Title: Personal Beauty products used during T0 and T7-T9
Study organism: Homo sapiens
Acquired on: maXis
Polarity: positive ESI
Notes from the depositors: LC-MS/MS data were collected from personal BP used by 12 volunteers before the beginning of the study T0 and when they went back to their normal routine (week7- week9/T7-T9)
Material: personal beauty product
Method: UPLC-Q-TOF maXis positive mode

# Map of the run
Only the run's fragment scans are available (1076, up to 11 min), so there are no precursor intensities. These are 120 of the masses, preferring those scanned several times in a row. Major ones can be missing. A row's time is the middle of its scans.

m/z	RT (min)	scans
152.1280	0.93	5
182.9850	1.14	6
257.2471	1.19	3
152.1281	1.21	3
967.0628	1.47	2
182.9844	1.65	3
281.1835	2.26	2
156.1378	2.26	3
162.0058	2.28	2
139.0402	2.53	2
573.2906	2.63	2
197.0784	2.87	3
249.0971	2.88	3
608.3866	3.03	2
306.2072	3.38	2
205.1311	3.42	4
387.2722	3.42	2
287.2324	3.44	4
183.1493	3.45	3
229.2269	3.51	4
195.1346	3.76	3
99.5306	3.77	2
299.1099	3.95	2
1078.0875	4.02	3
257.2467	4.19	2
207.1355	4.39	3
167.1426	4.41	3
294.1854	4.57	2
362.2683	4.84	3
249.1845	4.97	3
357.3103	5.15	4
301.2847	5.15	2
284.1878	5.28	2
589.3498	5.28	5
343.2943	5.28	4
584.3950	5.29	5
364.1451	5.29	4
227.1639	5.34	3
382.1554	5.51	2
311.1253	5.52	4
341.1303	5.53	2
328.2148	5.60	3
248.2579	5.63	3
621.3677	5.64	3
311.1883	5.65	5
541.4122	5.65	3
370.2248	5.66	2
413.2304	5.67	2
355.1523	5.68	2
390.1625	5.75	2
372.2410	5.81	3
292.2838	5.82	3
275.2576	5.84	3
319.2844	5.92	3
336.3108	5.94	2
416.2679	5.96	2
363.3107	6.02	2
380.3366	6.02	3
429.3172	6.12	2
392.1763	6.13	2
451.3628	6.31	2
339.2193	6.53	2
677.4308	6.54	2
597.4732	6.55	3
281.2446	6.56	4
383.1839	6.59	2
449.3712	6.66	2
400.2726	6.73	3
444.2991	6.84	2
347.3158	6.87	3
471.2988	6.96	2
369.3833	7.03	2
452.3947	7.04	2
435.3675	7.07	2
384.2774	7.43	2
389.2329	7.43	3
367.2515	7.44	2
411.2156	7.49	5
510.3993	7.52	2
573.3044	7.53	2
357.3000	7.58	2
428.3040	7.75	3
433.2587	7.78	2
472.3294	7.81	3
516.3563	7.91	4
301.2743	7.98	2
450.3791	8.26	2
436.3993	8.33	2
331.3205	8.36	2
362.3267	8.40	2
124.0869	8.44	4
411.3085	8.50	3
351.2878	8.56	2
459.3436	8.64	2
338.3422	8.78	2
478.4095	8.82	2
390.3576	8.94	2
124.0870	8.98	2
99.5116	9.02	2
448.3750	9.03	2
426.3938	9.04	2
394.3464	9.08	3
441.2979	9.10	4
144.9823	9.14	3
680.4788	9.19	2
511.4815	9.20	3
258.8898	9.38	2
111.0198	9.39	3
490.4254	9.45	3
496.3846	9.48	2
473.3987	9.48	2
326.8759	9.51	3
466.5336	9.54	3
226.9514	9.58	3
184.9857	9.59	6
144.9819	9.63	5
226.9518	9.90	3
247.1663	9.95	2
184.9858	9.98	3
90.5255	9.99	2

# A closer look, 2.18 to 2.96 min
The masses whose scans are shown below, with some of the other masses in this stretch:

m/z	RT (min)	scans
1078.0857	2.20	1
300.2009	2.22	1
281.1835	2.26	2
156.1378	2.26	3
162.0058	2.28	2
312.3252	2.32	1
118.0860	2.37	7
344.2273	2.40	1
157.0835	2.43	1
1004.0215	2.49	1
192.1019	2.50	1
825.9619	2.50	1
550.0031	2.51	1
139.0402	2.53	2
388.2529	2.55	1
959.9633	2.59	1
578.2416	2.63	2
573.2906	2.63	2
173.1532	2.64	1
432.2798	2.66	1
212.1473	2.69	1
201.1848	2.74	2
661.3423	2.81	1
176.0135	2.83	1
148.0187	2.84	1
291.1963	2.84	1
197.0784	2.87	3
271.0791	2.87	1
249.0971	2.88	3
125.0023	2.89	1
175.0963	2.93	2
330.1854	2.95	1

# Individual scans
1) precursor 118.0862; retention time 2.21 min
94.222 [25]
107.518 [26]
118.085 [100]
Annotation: The ion is C5H12NO2+. This scan alone may not settle the call.

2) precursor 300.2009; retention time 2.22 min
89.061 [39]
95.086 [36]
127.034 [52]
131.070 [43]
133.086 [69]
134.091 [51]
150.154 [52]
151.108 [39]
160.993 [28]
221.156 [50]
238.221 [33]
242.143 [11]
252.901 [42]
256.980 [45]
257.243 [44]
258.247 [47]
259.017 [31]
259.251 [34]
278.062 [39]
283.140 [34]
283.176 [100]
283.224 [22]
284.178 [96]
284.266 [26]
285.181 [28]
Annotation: The ion is C12H30NO7+. This scan alone may not settle the call. Much of the strong signal is not assigned to this ion.

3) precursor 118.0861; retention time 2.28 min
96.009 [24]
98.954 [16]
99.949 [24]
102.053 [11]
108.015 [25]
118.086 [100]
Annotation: Ion formula probably C5H12NO2+.

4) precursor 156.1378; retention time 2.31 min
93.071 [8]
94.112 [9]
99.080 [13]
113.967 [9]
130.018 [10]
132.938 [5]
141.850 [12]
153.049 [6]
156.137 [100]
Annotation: Ion formula probably C9H18NO+. This scan alone may not settle the call.

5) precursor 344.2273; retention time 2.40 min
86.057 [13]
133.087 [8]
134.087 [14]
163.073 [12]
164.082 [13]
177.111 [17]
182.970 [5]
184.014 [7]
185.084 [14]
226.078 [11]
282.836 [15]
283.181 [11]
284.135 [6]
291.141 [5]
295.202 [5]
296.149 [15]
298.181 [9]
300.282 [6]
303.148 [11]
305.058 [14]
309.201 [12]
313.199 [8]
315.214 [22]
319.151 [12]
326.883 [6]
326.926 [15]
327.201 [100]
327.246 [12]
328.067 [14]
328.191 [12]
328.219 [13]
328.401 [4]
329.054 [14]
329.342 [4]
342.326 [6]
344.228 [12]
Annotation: The ion is C14H34NO8+. This scan alone may not settle the call. Much of the strong signal is not assigned to this ion.

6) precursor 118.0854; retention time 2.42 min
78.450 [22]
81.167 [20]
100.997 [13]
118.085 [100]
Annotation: Ion formula probably C5H12NO2+. This scan alone may not settle the call.

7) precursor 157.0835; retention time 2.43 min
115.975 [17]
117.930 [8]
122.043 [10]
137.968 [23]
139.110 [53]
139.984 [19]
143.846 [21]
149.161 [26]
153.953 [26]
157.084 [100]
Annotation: Ion formula probably C6H14NaO3+. Another ion of the same compound would help confirm this. Much of the strong signal is not assigned to this ion.

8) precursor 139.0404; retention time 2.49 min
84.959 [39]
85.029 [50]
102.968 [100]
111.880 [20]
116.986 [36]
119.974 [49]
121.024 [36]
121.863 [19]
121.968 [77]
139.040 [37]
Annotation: Ion formula probably C7H7O3+. This scan alone may not settle the call. Much of the strong signal is not assigned to this ion.

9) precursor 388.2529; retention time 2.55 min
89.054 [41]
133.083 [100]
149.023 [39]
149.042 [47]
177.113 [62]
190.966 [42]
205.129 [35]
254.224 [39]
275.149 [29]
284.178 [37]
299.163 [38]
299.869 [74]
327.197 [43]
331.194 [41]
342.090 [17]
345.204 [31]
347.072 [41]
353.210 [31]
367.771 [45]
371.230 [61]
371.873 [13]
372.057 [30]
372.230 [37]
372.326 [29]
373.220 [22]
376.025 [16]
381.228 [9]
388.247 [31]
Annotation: Ion formula probably C16H38NO9+. This scan alone may not settle the call. Much of the strong signal is not assigned to this ion.

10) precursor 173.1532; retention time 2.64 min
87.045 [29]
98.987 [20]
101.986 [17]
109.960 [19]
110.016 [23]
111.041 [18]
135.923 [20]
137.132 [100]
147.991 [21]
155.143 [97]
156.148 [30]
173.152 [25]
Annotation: Ion formula probably C10H21O2+. Estimated probability 0.82.
Structure candidates for C10H20O2 [M+H]+, most likely first: 1-[1-(1-hydroxyethyl)cyclohexyl]ethanol, CC(O)C1(C(C)O)CCCCC1 0.08; 3,3,6,6-tetramethylcyclohexane-1,2-diol, CC1(C)CCC(C)(C)C(O)C1O 0.06; 1-(2-methyloxan-2-yl)butan-1-ol, CCCC(O)C1(C)CCCCO1 0.05; 2,5-diethyl-2,5-dimethyloxolan-3-ol, CCC1(C)CC(O)C(C)(CC)O1 0.03; something else 0.78
Peaks: 173.152 C10H21O2+ (precursor); 155.143 C10H19O+; 137.132 C10H17+; 87.045 C4H7O2+

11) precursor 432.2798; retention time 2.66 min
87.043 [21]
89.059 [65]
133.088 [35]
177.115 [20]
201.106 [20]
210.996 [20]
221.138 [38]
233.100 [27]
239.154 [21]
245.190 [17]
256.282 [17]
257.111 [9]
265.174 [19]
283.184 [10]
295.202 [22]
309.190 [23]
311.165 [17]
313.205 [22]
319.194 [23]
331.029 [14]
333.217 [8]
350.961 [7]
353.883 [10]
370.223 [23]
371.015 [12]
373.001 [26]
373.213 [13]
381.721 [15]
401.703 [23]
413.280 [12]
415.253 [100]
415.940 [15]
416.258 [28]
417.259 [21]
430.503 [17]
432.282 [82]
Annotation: The ion is C18H42NO10+. This scan alone may not settle the call.

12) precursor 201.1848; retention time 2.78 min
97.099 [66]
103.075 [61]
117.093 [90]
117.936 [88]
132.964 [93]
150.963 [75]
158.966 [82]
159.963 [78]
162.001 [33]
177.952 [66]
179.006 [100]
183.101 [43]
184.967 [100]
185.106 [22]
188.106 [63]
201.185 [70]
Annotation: The ion is C12H25O2+. This scan alone may not settle the call. Much of the strong signal is not assigned to this ion.

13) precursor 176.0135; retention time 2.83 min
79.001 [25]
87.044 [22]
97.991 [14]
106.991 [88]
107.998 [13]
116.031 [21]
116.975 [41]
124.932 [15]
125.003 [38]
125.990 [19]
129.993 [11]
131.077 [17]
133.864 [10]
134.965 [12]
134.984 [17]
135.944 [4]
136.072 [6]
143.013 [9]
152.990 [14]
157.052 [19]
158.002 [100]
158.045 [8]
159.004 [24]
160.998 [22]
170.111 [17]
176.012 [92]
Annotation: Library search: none. No confident formula. Mass differences fit H2O to 158.002.

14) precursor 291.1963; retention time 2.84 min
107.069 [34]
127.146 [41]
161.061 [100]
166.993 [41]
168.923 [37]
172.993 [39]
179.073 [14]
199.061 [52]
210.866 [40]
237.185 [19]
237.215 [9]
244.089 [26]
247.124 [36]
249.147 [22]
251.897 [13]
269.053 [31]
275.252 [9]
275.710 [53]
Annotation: Ion C18H27O3+, likely [M+H]+ of C18H26O3; structure open. Much of the strong signal is not assigned to this ion.

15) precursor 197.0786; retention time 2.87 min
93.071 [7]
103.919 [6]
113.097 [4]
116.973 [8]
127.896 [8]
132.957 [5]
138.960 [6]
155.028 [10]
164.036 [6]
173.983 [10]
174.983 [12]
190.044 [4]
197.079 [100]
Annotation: Ion formula probably C8H14NaO4+. Another ion of the same compound would help confirm this.

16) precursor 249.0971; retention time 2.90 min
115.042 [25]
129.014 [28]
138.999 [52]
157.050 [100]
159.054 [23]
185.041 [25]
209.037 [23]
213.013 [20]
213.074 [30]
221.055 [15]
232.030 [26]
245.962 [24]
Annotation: Ion C10H17O7+, likely [M+H]+ of C10H16O7; structure open. Much of the strong signal is not assigned to this ion.

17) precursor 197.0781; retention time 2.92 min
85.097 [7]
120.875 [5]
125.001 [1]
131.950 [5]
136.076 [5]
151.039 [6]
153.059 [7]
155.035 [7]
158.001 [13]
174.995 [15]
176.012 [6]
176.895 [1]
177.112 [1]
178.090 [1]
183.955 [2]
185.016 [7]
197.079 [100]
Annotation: Ion formula probably C8H14NaO4+. Another ion of the same compound would help confirm this.

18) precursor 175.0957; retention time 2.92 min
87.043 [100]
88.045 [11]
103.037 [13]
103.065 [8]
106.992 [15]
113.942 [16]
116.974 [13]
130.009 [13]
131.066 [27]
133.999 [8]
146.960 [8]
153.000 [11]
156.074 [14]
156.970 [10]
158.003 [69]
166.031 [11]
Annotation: Ion formula probably C8H15O4+. This scan alone may not settle the call. Much of the strong signal is not assigned to this ion.

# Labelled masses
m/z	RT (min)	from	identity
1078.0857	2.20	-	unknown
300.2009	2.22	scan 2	probably C12H30NO7+ (the spectrum may be mixed)
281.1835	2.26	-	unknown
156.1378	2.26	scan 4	tentatively C9H18NO+
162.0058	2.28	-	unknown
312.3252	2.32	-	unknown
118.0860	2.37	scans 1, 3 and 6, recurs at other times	probably C5H12NO2+ (perhaps background, or a peak's tail)
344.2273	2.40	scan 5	probably C14H34NO8+ (the spectrum may be mixed)
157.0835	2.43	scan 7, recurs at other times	tentatively C6H14NaO3+ (the spectrum may be mixed) (perhaps background, or a peak's tail)
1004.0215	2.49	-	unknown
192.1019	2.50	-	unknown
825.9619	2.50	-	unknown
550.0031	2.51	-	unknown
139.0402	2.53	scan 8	tentatively C7H7O3+ (the spectrum may be mixed)
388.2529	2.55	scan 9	tentatively C16H38NO9+ (the spectrum may be mixed)
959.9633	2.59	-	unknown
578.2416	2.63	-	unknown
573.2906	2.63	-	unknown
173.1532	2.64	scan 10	tentatively C10H21O2+
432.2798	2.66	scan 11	probably C18H42NO10+
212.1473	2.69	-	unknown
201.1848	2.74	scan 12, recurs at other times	probably C12H25O2+ (the spectrum may be mixed) (perhaps background, or a peak's tail)
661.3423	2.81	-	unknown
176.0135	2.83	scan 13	unknown
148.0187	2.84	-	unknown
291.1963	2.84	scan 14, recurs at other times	probably C18H26O3 [M+H]+ (the spectrum may be mixed) (perhaps background, or a peak's tail)
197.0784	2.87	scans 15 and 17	tentatively C8H14NaO4+
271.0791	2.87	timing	probably [M+Na]+ of the molecule that gives 249.0971 (C10H16O7)
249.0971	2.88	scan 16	probably C10H16O7 [M+H]+ (the spectrum may be mixed)
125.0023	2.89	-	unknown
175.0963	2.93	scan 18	tentatively C8H15O4+ (the spectrum may be mixed)
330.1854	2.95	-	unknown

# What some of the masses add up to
- At 2.88 min, 2 masses probably come from one molecule, C10H16O7: 249.0971 [M+H]+ and 271.0791 [M+Na]+.